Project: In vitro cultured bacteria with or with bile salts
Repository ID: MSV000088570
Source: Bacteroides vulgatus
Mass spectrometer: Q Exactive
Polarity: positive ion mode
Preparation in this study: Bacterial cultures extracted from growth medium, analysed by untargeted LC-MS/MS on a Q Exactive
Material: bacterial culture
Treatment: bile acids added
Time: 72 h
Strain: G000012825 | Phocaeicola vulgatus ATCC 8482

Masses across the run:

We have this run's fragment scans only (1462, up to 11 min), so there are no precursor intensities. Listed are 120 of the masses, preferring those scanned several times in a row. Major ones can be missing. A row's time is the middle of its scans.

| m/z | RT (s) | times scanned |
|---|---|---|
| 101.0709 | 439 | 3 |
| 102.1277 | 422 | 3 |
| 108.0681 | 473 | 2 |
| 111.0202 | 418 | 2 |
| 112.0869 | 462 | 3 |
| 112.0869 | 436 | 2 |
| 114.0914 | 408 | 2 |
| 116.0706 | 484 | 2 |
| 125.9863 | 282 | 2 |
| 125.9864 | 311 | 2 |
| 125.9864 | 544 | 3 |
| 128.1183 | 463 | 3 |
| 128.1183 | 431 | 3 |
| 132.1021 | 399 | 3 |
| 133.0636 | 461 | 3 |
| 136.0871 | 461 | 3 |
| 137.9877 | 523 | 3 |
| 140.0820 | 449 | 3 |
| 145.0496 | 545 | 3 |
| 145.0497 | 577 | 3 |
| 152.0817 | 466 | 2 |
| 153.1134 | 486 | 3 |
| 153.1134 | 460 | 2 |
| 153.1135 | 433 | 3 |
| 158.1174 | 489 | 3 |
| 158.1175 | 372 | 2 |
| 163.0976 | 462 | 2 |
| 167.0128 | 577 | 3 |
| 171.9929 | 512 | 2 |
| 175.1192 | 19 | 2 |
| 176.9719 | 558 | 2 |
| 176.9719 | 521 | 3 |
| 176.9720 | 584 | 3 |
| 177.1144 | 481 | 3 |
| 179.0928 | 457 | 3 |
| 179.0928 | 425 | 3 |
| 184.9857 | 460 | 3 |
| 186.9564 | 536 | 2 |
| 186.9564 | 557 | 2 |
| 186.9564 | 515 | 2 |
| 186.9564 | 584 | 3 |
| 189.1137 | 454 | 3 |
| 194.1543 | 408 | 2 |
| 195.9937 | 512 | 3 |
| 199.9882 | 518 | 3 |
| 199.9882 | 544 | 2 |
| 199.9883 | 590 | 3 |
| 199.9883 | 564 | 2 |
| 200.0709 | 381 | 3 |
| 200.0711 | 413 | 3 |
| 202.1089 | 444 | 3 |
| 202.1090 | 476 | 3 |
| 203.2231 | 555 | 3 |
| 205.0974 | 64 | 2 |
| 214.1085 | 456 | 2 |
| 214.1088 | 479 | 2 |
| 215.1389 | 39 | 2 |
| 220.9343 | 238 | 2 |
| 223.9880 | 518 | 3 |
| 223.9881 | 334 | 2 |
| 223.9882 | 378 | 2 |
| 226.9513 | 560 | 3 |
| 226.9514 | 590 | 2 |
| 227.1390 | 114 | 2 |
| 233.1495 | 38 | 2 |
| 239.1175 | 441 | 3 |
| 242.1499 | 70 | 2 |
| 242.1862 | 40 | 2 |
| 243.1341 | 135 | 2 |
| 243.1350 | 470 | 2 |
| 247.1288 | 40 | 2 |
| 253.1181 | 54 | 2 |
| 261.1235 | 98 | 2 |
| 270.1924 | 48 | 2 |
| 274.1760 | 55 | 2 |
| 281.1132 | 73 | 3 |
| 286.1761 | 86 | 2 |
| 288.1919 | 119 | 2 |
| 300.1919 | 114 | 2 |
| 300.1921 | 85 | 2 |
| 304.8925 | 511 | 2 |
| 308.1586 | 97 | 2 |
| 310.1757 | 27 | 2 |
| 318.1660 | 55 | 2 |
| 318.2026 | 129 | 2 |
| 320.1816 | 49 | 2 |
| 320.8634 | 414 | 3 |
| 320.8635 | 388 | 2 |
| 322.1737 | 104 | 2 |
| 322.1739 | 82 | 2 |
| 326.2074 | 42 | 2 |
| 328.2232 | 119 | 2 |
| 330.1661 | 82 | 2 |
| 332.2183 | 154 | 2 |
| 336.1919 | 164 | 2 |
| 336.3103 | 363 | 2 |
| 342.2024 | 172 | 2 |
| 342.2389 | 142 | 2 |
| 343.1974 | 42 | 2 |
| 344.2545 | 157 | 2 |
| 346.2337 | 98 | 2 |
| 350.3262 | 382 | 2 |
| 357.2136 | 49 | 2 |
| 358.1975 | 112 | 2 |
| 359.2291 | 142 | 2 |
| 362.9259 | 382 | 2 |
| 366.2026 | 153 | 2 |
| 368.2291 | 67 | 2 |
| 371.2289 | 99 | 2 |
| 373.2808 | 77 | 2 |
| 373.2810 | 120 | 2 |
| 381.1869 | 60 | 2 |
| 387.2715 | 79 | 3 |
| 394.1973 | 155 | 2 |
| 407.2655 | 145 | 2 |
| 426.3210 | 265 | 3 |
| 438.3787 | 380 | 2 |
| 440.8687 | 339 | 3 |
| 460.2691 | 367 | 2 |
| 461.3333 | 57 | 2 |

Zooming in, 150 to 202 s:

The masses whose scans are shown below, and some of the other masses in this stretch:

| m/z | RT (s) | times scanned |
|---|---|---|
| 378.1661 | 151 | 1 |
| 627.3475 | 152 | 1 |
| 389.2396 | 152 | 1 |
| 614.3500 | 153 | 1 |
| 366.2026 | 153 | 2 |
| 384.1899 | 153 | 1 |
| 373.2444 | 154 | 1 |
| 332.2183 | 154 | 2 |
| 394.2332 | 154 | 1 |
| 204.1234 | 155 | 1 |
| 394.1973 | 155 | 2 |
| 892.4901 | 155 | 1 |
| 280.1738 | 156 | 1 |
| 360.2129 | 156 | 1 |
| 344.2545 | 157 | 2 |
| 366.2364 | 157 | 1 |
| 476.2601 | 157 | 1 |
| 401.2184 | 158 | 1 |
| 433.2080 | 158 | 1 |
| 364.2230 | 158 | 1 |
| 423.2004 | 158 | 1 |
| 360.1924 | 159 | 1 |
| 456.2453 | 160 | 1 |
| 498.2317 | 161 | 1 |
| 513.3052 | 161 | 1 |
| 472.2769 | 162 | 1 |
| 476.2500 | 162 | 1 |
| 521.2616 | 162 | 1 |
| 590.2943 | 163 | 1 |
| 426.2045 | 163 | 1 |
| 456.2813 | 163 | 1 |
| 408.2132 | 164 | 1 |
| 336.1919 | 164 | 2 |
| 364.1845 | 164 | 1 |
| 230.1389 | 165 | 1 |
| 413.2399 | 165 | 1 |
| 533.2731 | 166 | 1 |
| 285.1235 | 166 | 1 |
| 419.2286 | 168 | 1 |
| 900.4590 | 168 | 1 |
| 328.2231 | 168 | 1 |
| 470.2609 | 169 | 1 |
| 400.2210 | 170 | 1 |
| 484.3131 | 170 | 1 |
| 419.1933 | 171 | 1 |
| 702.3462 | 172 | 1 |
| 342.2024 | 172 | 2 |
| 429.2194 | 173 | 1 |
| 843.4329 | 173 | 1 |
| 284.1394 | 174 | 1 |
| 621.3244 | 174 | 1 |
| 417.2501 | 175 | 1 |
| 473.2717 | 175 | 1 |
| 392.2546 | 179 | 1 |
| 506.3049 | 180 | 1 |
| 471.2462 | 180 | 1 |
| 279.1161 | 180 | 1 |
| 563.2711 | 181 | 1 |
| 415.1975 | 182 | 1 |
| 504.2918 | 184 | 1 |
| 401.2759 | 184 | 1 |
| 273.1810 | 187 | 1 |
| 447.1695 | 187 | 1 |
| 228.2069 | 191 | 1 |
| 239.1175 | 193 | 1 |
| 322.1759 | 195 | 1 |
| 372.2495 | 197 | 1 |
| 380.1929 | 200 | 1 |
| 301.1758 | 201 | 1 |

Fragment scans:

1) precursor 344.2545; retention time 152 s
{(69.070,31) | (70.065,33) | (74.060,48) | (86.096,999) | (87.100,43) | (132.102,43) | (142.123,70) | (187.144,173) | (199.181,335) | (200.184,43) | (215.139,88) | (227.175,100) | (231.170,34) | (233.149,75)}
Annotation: Likely formula C17H33N3O4 ([M+H]+, ion C17H34N3O4+). Confidence 1.00.
Fragment ions:
- m/z 74.060 C3H8NO+
- m/z 86.096 C5H12N+
- m/z 132.102 C6H14NO2+
- m/z 142.123 C8H16NO+
- m/z 187.144 C9H19N2O2+
- m/z 199.181 C11H23N2O+
- m/z 215.139 C10H19N2O3+
- m/z 227.175 C12H23N2O2+
- m/z 233.149 C10H21N2O4+
Ranked candidates for C17H33N3O4 [M+H]+:
- 0.05 Leu-Leu-Val, CC(C)CC(N)C(=O)NC(CC(C)C)C(=O)NC(C(=O)O)C(C)C
- 0.03 Ile-Leu-Val, CCC(C)C(N)C(=O)NC(CC(C)C)C(=O)NC(C(=O)O)C(C)C
- 0.03 Leu-Ile-Val, CCC(C)C(NC(=O)C(N)CC(C)C)C(=O)NC(C(=O)O)C(C)C
- 0.89 not listed

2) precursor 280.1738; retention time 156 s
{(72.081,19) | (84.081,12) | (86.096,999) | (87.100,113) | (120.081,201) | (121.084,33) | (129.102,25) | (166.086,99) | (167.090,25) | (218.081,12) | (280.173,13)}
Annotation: Ion formula probably C15H23N2O3+. What was isolated is the M+1 isotope of that ion. Confidence 0.51.

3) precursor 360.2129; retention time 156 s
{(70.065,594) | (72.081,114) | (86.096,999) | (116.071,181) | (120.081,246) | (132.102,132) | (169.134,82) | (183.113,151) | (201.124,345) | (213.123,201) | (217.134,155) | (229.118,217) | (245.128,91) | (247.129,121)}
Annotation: Likely formula C16H29N3O6 ([M+H]+, ion C16H30N3O6+). Confidence 0.97.
Fragment ions:
- m/z 70.065 C4H8N+
- m/z 72.081 C4H10N+
- m/z 86.096 C5H12N+
- m/z 116.071 C5H10NO2+
- m/z 120.081 C8H10N+
- m/z 132.102 C6H14NO2+
- m/z 169.134 C9H17N2O+
- m/z 183.113 C9H15N2O2+
- m/z 201.124 C9H17N2O3+
- m/z 213.123 C10H17N2O3+
- m/z 217.134 C13H17N2O+
- m/z 229.118 C10H17N2O4+
- m/z 245.128 C14H17N2O2+
- m/z 247.129 C10H19N2O5+
Ranked candidates for C16H29N3O6 [M+H]+:
- 0.13 Ile-Asp-Ile, CCC(C)C(N)C(=O)NC(CC(=O)O)C(=O)NC(C(=O)O)C(C)CC
- 0.08 Leu-Asp-Ile, CCC(C)C(NC(=O)C(CC(=O)O)NC(=O)C(N)CC(C)C)C(=O)O
- 0.06 Ile-Asp-Leu, CCC(C)C(N)C(=O)NC(CC(=O)O)C(=O)NC(CC(C)C)C(=O)O
- 0.06 Leu-Asp-Leu, CC(C)CC(N)C(=O)NC(CC(=O)O)C(=O)NC(CC(C)C)C(=O)O
- 0.67 not listed

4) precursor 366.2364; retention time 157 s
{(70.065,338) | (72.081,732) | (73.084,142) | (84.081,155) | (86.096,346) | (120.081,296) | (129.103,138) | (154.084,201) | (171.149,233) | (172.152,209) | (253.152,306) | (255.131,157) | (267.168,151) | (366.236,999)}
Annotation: Appears at about the same time as scan 1, and together they fit one molecule, C17H33N3O4, as [M+H]+ there and [M+Na]+ here. The ion is then C17H33N3NaO4+.
Fragment ions:
- m/z 70.065 C4H8N+
- m/z 72.081 C4H10N+
- m/z 84.081 C5H10N+
- m/z 86.096 C5H12N+
- m/z 120.081 C8H10N+
- m/z 129.103 C6H13N2O+
- m/z 154.084 C6H13NNaO2+
- m/z 171.149 C9H19N2O+
- m/z 253.152 C11H22N2NaO3+
- m/z 255.131 C10H20N2NaO4+
- m/z 267.168 C12H24N2NaO3+ loss of C5H9NO
- m/z 366.236 precursor

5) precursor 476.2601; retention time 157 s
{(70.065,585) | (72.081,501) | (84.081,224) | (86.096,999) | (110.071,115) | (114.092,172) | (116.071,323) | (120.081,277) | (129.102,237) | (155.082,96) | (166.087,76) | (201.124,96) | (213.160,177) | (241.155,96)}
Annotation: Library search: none. Formula candidates: C21H38N3O9+ 0.21. Small ions: 166.087 C9H12NO2+, 155.082 C7H11N2O2+, 129.102 C6H13N2O+, 120.081 C8H10N+, 116.071 C5H10NO2+, 114.092 C6H12NO+, 110.071 C5H8N3+, 86.096 C5H12N+, 84.081 C5H10N+, 72.081 C4H10N+, 70.065 C4H8N+. Possible markers: 120.081 (phenylalanine immonium), 86.096 (leucine or isoleucine immonium), 84.081 (lysine or pipecolate immonium).

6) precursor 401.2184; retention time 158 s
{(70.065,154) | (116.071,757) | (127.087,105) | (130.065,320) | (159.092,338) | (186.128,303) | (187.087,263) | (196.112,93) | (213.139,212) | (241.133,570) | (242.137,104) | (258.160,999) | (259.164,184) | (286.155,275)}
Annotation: [M+H]+ of C21H28N4O4; probably CC(C)C(NC(=O)C(N)Cc1c[nH]c2ccccc12)C(=O)N1CCCC1C(=O)O or a near isomer. Confidence 0.76.
Fragment ions:
- m/z 70.065 C4H8N+
- m/z 116.071 C5H10NO2+
- m/z 127.087 C6H11N2O+
- m/z 130.065 C9H8N+
- m/z 159.092 C10H11N2+
- m/z 186.128 C13H16N+
- m/z 187.087 C11H11N2O+
- m/z 196.112 C14H14N+
- m/z 213.139 C14H17N2+
- m/z 241.133 C15H17N2O+
- m/z 258.160 C15H20N3O+
- m/z 286.155 C16H20N3O2+

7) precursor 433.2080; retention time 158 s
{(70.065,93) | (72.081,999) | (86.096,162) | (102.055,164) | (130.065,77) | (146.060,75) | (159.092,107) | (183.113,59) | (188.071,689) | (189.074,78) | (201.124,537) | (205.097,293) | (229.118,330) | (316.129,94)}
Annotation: Tentatively CC(C)C(N)C(=O)NC(CCC(=O)O)C(=O)NC(Cc1c[nH]c2ccccc12)C(=O)O or a related isomer (C21H28N4O6, [M+H]+). Confidence 0.52. Likely class: Polypeptides.
Fragment ions:
- m/z 70.065 C4H8N+
- m/z 72.081 C4H10N+
- m/z 86.096 C5H12N+
- m/z 102.055 C4H8NO2+
- m/z 130.065 C9H8N+
- m/z 146.060 C9H8NO+
- m/z 159.092 C10H11N2+
- m/z 183.113 C9H15N2O2+
- m/z 188.071 C11H10NO2+
- m/z 201.124 C9H17N2O3+
- m/z 205.097 C11H13N2O2+
- m/z 229.118 C10H17N2O4+
- m/z 316.129 C16H18N3O4+
Ranked candidates for C21H28N4O6 [M+H]+:
- 0.34 CC(C)C(N)C(=O)NC(CCC(=O)O)C(=O)NC(Cc1c[nH]c2ccccc12)C(=O)O
- 0.07 CC(C)C(NC(=O)C(N)CCC(=O)O)C(=O)NC(Cc1c[nH]c2ccccc12)C(=O)O
- 0.59 not listed

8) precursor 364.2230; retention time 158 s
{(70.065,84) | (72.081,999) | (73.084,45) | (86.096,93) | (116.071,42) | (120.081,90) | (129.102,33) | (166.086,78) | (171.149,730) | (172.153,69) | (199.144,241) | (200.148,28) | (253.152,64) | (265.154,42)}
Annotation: [M+H]+ of C19H29N3O4; probably Val-Val-Phe, CC(C)C(N)C(=O)NC(C(=O)NC(Cc1ccccc1)C(=O)O)C(C)C or a near isomer. Confidence 0.75. Likely class: Polypeptides.
Fragment ions:
- m/z 70.065 C4H8N+
- m/z 72.081 C4H10N+
- m/z 86.096 C5H12N+
- m/z 116.071 C5H10NO2+
- m/z 120.081 C8H10N+
- m/z 166.086 C9H12NO2+
- m/z 171.149 C9H19N2O+
- m/z 199.144 C10H19N2O2+
- m/z 265.154 C14H21N2O3+ loss of C5H9NO

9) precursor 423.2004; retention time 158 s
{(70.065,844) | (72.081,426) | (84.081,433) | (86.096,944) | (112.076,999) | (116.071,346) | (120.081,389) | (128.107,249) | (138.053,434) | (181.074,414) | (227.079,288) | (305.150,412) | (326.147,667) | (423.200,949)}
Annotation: Appears at about the same time as scan 6, and together they fit one molecule, C21H28N4O4, as [M+H]+ there and [M+Na]+ here. Going by this scan only: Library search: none. No confident formula. Small ions: 128.107 C7H14NO+, 120.081 C8H10N+, 116.071 C5H10NO2+, 112.076 C6H10NO+, 86.096 C5H12N+, 84.081 C5H10N+, 72.081 C4H10N+, 70.065 C4H8N+. Possible markers: 120.081 (phenylalanine immonium), 86.096 (leucine or isoleucine immonium), 84.081 (lysine or pipecolate immonium).

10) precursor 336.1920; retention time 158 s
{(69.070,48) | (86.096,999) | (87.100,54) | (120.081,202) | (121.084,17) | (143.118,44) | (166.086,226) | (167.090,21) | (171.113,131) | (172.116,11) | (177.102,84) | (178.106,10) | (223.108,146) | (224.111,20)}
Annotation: Tentatively Ile-Gly-Phe, CCC(C)C(N)C(=O)NCC(=O)NC(Cc1ccccc1)C(=O)O or a related isomer (C17H25N3O4, [M+H]+). Confidence 0.61.
Fragment ions:
- m/z 69.070 C5H9+
- m/z 86.096 C5H12N+
- m/z 120.081 C8H10N+
- m/z 143.118 C7H15N2O+
- m/z 166.086 C9H12NO2+
- m/z 171.113 C8H15N2O2+
- m/z 177.102 C10H13N2O+
- m/z 223.108 C11H15N2O3+

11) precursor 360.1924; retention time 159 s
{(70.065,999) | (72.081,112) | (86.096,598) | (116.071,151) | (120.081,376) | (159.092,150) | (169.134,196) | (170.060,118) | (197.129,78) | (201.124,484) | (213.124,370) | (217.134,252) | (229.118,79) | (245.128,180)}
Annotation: Tentatively Phe-Pro-Pro, NC(Cc1ccccc1)C(=O)N1CCCC1C(=O)N1CCCC1C(=O)O or a related isomer (C19H25N3O4, [M+H]+). Confidence 0.70.
Fragment ions:
- m/z 70.065 C4H8N+
- m/z 72.081 C4H10N+
- m/z 86.096 C5H12N+
- m/z 116.071 C5H10NO2+
- m/z 120.081 C8H10N+
- m/z 159.092 C10H11N2+
- m/z 169.134 C9H17N2O+
- m/z 170.060 C11H8NO+
- m/z 197.129 C10H17N2O2+
- m/z 201.124 C9H17N2O3+
- m/z 213.124 C10H17N2O3+
- m/z 217.134 C13H17N2O+
- m/z 229.118 C10H17N2O4+
- m/z 245.128 C14H17N2O2+

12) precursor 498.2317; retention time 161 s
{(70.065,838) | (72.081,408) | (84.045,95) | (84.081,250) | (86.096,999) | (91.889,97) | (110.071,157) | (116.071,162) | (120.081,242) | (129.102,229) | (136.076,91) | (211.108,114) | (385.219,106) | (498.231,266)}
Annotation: Likely formula C23H33N5O6 ([M+Na]+, ion C23H33N5NaO6+). Another ion of the same compound would help confirm this. Confidence 0.92.
Fragment ions:
- m/z 70.065 C4H8N+
- m/z 72.081 C4H10N+
- m/z 84.045 C4H6NO+
- m/z 84.081 C5H10N+
- m/z 86.096 C5H12N+
- m/z 110.071 C5H8N3+
- m/z 116.071 C5H10NO2+
- m/z 120.081 C8H10N+
- m/z 129.102 C6H13N2O+
- m/z 136.076 C8H10NO+
- m/z 211.108 C10H15N2O3+
- m/z 498.231 precursor

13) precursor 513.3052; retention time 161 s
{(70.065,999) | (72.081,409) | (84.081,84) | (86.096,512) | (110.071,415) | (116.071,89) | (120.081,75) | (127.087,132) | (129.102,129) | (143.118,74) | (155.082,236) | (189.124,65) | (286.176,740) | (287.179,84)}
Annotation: Ion formula probably C23H41N6O7+. Another ion of the same compound would help confirm this. Confidence 0.73.
Fragment ions:
- m/z 70.065 C4H8N+
- m/z 72.081 C4H10N+
- m/z 84.081 C5H10N+
- m/z 86.096 C5H12N+
- m/z 110.071 C5H8N3+
- m/z 116.071 C5H10NO2+
- m/z 120.081 C8H10N+
- m/z 127.087 C6H11N2O+
- m/z 129.102 C6H13N2O+
- m/z 143.118 C7H15N2O+
- m/z 155.082 C7H11N2O2+
- m/z 189.124 C8H17N2O3+
- m/z 286.176 C13H24N3O4+

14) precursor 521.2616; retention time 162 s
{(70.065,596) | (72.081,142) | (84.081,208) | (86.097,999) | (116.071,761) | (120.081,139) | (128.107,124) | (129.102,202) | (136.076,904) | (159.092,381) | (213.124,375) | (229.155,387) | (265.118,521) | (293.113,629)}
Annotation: Likely formula C25H36N4O8 ([M+H]+, ion C25H37N4O8+). Confidence 0.96.
Fragment ions:
- m/z 70.065 C4H8N+
- m/z 72.081 C4H10N+
- m/z 84.081 C5H10N+
- m/z 86.097 C5H12N+
- m/z 116.071 C5H10NO2+
- m/z 120.081 C8H10N+
- m/z 128.107 C7H14NO+
- m/z 129.102 C6H13N2O+
- m/z 136.076 C8H10NO+
- m/z 159.092 C10H11N2+
- m/z 213.124 C10H17N2O3+
- m/z 229.155 C11H21N2O3+
- m/z 265.118 C13H17N2O4+
- m/z 293.113 C14H17N2O5+
Ranked candidates for C25H36N4O8 [M+H]+:
- 0.08 CCC(C)C(NC(=O)C(CCC(=O)O)NC(=O)C(N)Cc1ccc(O)cc1)C(=O)N1CCCC1C(=O)O (in silico)
- 0.07 CC(C)CC(NC(=O)C(CCC(=O)O)NC(=O)C(N)Cc1ccc(O)cc1)C(=O)N1CCCC1C(=O)O (in silico)
- 0.85 not listed

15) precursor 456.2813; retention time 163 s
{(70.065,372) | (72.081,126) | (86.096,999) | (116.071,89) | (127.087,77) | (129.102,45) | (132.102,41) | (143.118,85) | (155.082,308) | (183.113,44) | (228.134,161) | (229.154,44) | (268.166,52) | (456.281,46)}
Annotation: Likely formula C21H37N5O6 ([M+H]+, ion C21H38N5O6+). Confidence 0.80.
Fragment ions:
- m/z 70.065 C4H8N+
- m/z 72.081 C4H10N+
- m/z 86.096 C5H12N+
- m/z 116.071 C5H10NO2+
- m/z 127.087 C6H11N2O+
- m/z 129.102 C6H13N2O+
- m/z 132.102 C6H14NO2+
- m/z 143.118 C7H15N2O+
- m/z 155.082 C7H11N2O2+
- m/z 183.113 C9H15N2O2+
- m/z 228.134 C10H18N3O3+
- m/z 229.154 C11H21N2O3+
- m/z 268.166 C13H22N3O3+
- m/z 456.281 precursor

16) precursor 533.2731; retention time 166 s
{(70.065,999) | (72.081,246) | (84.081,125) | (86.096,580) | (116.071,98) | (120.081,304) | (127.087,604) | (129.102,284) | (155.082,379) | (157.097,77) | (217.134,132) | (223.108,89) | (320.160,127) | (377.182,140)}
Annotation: Likely formula C25H36N6O7 ([M+H]+, ion C25H37N6O7+). Confidence 0.82.
Fragment ions:
- m/z 70.065 C4H8N+
- m/z 72.081 C4H10N+
- m/z 84.081 C5H10N+
- m/z 86.096 C5H12N+
- m/z 116.071 C5H10NO2+
- m/z 120.081 C8H10N+
- m/z 127.087 C6H11N2O+
- m/z 129.102 C6H13N2O+
- m/z 155.082 C7H11N2O2+
- m/z 157.097 C7H13N2O2+
- m/z 217.134 C13H17N2O+
- m/z 223.108 C11H15N2O3+
- m/z 320.160 C16H22N3O4+
- m/z 377.182 C18H25N4O5+

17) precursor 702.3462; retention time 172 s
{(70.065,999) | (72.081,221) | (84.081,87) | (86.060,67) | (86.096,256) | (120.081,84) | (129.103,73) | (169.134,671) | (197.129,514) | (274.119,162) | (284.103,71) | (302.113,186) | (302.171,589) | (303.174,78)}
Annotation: Likely formula C33H47N7O10 ([M+H]+, ion C33H48N7O10+). Confidence 0.80.
Fragment ions:
- m/z 70.065 C4H8N+
- m/z 72.081 C4H10N+
- m/z 84.081 C5H10N+
- m/z 86.060 C4H8NO+
- m/z 86.096 C5H12N+
- m/z 120.081 C8H10N+
- m/z 129.103 C6H13N2O+
- m/z 169.134 C9H17N2O+
- m/z 197.129 C10H17N2O2+
- m/z 274.119 C14H16N3O3+
- m/z 284.103 C15H14N3O3+
- m/z 302.113 C15H16N3O4+
- m/z 302.171 C13H24N3O5+
Ranked candidates for C33H47N7O10 [M+H]+:
- 0.10 CC(C)C(NC(=O)C1CCCN1C(=O)C(NC(=O)C(Cc1c[nH]c2ccccc12)NC(=O)C(N)CC(=O)O)C(C)C)C(=O)NC(CO)C(=O)O (in silico)
- 0.90 not listed

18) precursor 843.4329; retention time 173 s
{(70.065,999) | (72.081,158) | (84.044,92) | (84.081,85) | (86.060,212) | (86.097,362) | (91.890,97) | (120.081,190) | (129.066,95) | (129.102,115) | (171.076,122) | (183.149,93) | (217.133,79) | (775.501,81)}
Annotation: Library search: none. No confident formula. Small ions: 171.076 C7H11N2O3+, 129.102 C6H13N2O+, 129.066 C5H9N2O2+, 120.081 C8H10N+, 86.097 C5H12N+, 86.060 C4H8NO+, 84.081 C5H10N+, 84.044 C4H6NO+, 72.081 C4H10N+, 70.065 C4H8N+. Possible markers: 120.081 (phenylalanine immonium), 86.097 (leucine or isoleucine immonium), 70.065 (proline immonium).

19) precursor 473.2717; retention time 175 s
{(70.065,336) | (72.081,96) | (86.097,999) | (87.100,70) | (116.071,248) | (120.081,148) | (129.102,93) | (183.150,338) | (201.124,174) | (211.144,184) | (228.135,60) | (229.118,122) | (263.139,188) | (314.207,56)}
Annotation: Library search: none. Formula candidates: C20H37N6O7+ 0.34. Small ions: 129.102 C6H13N2O+, 120.081 C8H10N+, 116.071 C5H10NO2+, 86.097 C5H12N+, 72.081 C4H10N+, 70.065 C4H8N+. Possible markers: 86.097 (leucine or isoleucine immonium), 70.065 (proline immonium).

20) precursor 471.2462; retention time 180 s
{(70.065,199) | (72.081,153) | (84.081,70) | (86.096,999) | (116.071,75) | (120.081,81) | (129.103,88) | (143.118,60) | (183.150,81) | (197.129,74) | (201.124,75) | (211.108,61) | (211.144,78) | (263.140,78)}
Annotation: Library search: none. No confident formula. Small ions: 143.118 C7H15N2O+, 129.103 C6H13N2O+, 120.081 C8H10N+, 116.071 C5H10NO2+, 86.096 C5H12N+, 84.081 C5H10N+, 72.081 C4H10N+, 70.065 C4H8N+. Possible markers: 86.096 (leucine or isoleucine immonium), 70.065 (proline immonium).

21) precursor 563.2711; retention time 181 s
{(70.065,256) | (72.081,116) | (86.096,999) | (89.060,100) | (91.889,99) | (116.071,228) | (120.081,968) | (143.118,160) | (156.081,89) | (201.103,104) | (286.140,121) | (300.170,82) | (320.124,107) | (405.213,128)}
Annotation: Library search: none. Formula candidates: C27H39N4O9+ 0.14. Small ions: 156.081 C11H10N+, 143.118 C7H15N2O+, 120.081 C8H10N+, 116.071 C5H10NO2+, 89.060 C4H9O2+, 86.096 C5H12N+, 72.081 C4H10N+, 70.065 C4H8N+. Possible markers: 120.081 (phenylalanine immonium), 86.096 (leucine or isoleucine immonium), 70.065 (proline immonium).

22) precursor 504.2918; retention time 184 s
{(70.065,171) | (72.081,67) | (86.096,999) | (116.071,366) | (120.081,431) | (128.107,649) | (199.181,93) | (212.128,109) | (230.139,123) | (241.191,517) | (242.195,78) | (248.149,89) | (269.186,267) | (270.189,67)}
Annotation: Likely formula C23H41N3O9 ([M+H]+, ion C23H42N3O9+). Confidence 0.92. Likely class: Carboxylic acids and derivatives.
Fragment ions:
- m/z 70.065 C4H8N+
- m/z 72.081 C4H10N+
- m/z 86.096 C5H12N+
- m/z 116.071 C5H10NO2+
- m/z 120.081 C8H10N+
- m/z 128.107 C7H14NO+
- m/z 199.181 C11H23N2O+
- m/z 212.128 C11H18NO3+
- m/z 230.139 C11H20NO4+
- m/z 241.191 C13H25N2O2+
- m/z 248.149 C11H22NO5+
- m/z 269.186 C14H25N2O3+

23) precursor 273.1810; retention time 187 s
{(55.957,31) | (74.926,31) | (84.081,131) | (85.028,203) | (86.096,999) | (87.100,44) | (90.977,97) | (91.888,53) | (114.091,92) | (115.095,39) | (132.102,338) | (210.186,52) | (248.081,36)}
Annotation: Likely formula C13H24N2O4 ([M+H]+, ion C13H25N2O4+). Confidence 0.95.
Fragment ions:
- m/z 84.081 C5H10N+
- m/z 85.028 C4H5O2+
- m/z 86.096 C5H12N+
- m/z 114.091 C6H12NO+
- m/z 132.102 C6H14NO2+

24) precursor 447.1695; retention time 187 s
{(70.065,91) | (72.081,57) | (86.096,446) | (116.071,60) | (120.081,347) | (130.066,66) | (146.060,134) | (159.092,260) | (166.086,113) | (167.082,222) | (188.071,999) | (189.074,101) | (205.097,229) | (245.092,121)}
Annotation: Likely formula C21H26N4O5S ([M+H]+, ion C21H27N4O5S+). Confidence 0.92.
Fragment ions:
- m/z 70.065 C4H8N+
- m/z 72.081 C4H10N+
- m/z 86.096 C5H12N+
- m/z 116.071 C5H10NO2+
- m/z 120.081 C8H10N+
- m/z 130.066 C9H8N+
- m/z 146.060 C9H8NO+
- m/z 159.092 C10H11N2+
- m/z 166.086 C9H12NO2+
- m/z 167.082 C8H11N2O2+
- m/z 188.071 C11H10NO2+
- m/z 205.097 C11H13N2O2+
Ranked candidates for C21H26N4O5S [M+H]+:
- 0.22 CSCCC(NC(=O)C1CCC(=O)N1)C(=O)NC(Cc1c[nH]c2ccccc12)C(=O)O (in silico)
- 0.78 not listed

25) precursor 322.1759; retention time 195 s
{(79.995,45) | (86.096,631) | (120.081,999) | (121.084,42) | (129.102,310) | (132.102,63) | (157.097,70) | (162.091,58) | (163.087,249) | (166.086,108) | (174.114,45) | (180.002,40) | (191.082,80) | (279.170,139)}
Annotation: Likely formula C16H23N3O4 ([M+H]+, ion C16H24N3O4+). Confidence 0.99.
Fragment ions:
- m/z 86.096 C5H12N+
- m/z 120.081 C8H10N+
- m/z 129.102 C6H13N2O+
- m/z 132.102 C6H14NO2+
- m/z 157.097 C7H13N2O2+
- m/z 162.091 C10H12NO+
- m/z 163.087 C9H11N2O+
- m/z 166.086 C9H12NO2+
- m/z 191.082 C10H11N2O2+
- m/z 279.170 C15H23N2O3+ loss of HNCO
Ranked candidates for C16H23N3O4 [M+H]+:
- 0.07 CC(C)CC(NC(N)=O)C(=O)NC(Cc1ccccc1)C(=O)O (in silico)
- 0.04 CCC(C)C(NC(N)=O)C(=O)NC(Cc1ccccc1)C(=O)O (in silico)
- 0.89 not listed

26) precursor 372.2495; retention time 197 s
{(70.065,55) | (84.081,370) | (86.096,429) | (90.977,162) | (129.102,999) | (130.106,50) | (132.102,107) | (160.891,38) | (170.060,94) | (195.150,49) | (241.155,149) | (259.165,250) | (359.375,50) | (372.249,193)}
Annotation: Likely formula C18H33N3O5 ([M+H]+, ion C18H34N3O5+). Confidence 0.90. Likely class: Carboxylic acids and derivatives.
Fragment ions:
- m/z 70.065 C4H8N+
- m/z 84.081 C5H10N+
- m/z 86.096 C5H12N+
- m/z 129.102 C6H13N2O+
- m/z 132.102 C6H14NO2+
- m/z 170.060 C11H8NO+
- m/z 195.150 C11H19N2O+
- m/z 241.155 C12H21N2O3+
- m/z 259.165 C12H23N2O4+
- m/z 372.249 precursor

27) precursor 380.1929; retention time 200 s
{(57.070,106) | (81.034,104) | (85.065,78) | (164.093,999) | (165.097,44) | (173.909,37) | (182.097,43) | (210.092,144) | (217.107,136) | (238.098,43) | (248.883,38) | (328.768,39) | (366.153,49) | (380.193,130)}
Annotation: Likely formula C17H25N5O5 ([M+H]+, ion C17H26N5O5+). Confidence 0.85.
Fragment ions:
- m/z 57.070 C4H9+
- m/z 81.034 C5H5O+
- m/z 85.065 C5H9O+
- m/z 164.093 C7H10N5+
- m/z 182.097 C13H12N+
- m/z 210.092 C14H12NO+
- m/z 217.107 C10H17O5+
- m/z 238.098 C14H12N3O+
- m/z 380.193 precursor
Ranked candidates for C17H25N5O5 [M+H]+:
- 0.09 CC(C)CC(=O)OCC1OC(n2cnc3c(N(C)C)ncnc32)C(O)C1O (in silico)
- 0.07 CCCCC(=O)OC1C(O)C(CO)OC1n1cnc2c(N(C)C)ncnc21
- 0.04 CCCCC(=O)OC1C(O)C(O)COC1n1cnc2c(N(C)C)ncnc21
- 0.04 Cc1nc2c(ncn2C2OC(CO)C(O)C2OC(=O)CC(C)C)c(=N)n1C
- 0.76 not listed

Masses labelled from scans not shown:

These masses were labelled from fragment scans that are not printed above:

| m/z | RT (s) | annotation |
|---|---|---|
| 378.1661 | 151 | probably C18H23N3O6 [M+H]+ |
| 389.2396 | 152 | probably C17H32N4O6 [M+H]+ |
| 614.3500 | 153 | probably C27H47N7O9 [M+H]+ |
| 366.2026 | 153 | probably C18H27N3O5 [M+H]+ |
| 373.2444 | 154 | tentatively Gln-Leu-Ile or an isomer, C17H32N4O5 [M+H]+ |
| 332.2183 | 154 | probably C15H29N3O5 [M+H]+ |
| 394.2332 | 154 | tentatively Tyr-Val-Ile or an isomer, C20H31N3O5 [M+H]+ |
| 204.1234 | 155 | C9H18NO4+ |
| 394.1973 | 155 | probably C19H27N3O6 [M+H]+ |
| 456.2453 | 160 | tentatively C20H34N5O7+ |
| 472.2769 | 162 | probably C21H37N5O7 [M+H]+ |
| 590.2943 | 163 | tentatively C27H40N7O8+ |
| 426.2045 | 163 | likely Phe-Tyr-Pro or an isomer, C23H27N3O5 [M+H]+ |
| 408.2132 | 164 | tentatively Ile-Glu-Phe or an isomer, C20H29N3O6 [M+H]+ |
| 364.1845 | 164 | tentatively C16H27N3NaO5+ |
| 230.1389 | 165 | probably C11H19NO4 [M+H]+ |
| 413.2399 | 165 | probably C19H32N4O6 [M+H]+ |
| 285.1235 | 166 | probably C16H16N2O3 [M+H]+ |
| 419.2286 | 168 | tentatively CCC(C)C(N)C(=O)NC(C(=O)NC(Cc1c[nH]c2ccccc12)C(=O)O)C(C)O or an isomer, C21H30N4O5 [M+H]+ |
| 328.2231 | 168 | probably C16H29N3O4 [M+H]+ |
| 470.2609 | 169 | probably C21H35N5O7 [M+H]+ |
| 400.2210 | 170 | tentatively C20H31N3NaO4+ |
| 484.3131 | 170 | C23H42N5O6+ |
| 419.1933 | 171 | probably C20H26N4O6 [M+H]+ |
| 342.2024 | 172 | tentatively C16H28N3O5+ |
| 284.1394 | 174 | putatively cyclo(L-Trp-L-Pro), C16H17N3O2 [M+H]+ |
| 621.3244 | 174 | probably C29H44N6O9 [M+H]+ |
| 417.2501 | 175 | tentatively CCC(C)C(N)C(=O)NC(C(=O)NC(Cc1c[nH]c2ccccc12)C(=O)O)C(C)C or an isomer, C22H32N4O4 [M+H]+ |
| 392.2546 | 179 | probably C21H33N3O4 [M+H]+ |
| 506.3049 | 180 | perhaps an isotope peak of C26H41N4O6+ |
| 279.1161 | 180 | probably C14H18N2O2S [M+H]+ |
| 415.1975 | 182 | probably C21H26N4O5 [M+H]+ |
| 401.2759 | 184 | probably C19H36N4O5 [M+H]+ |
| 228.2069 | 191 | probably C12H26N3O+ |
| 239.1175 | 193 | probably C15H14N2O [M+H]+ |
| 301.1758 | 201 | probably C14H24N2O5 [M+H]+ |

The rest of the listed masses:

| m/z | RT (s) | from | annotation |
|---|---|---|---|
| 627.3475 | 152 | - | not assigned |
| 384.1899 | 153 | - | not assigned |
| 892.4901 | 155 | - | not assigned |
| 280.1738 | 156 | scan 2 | perhaps an isotope peak of C15H23N2O3+ |
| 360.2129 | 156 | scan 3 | probably C16H29N3O6 [M+H]+ |
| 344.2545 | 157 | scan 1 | probably C17H33N3O4 [M+H]+ |
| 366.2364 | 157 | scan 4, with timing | probably [M+Na]+ of the molecule that gives 344.2545 (C17H33N3O4) |
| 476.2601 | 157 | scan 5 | not assigned |
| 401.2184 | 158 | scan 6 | likely CC(C)C(NC(=O)C(N)Cc1c[nH]c2ccccc12)C(=O)N1CCCC1C(=O)O or an isomer, C21H28N4O4 [M+H]+ |
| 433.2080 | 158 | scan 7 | tentatively CC(C)C(N)C(=O)NC(CCC(=O)O)C(=O)NC(Cc1c[nH]c2ccccc12)C(=O)O or an isomer, C21H28N4O6 [M+H]+ |
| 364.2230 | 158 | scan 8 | likely Val-Val-Phe or an isomer, C19H29N3O4 [M+H]+ |
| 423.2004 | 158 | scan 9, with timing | probably [M+Na]+ of the molecule that gives 401.2184 (C21H28N4O4) |
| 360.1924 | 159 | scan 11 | tentatively Phe-Pro-Pro or an isomer, C19H25N3O4 [M+H]+ |
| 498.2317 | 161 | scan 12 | probably C23H33N5O6 [M+Na]+ |
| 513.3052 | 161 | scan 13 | tentatively C23H41N6O7+ |
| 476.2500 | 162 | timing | probably [M+H]+ of the molecule that gives 498.2317 (C23H33N5O6) |
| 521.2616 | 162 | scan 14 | probably C25H36N4O8 [M+H]+ |
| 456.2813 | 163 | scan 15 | probably C21H37N5O6 [M+H]+ |
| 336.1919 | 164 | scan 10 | tentatively Ile-Gly-Phe or an isomer, C17H25N3O4 [M+H]+ |
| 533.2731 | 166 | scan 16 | probably C25H36N6O7 [M+H]+ |
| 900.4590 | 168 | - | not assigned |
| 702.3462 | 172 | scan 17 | probably C33H47N7O10 [M+H]+ |
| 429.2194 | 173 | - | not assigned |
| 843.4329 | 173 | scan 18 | not assigned |
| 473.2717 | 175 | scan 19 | not assigned |
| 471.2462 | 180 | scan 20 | not assigned |
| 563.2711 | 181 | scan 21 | not assigned |
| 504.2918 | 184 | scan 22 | probably C23H41N3O9 [M+H]+ |
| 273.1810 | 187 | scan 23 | probably C13H24N2O4 [M+H]+ |
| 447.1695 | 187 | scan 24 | probably C21H26N4O5S [M+H]+ |
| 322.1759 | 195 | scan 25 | probably C16H23N3O4 [M+H]+ |
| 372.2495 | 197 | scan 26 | probably C18H33N3O5 [M+H]+ |
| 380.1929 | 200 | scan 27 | probably C17H25N5O5 [M+H]+ |

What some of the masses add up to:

- At 157 s, 2 masses probably come from one molecule, C17H33N3O4: 344.2545 [M+H]+ and 366.2364 [M+Na]+.
- At 158 s, 2 masses probably come from one molecule, likely CC(C)C(NC(=O)C(N)Cc1c[nH]c2ccccc12)C(=O)N1CCCC1C(=O)O or an isomer (C21H28N4O4): 401.2184 [M+H]+ and 423.2004 [M+Na]+.
- At 161 s, 2 masses probably come from one molecule, C23H33N5O6: 498.2317 [M+Na]+ and 476.2500 [M+H]+.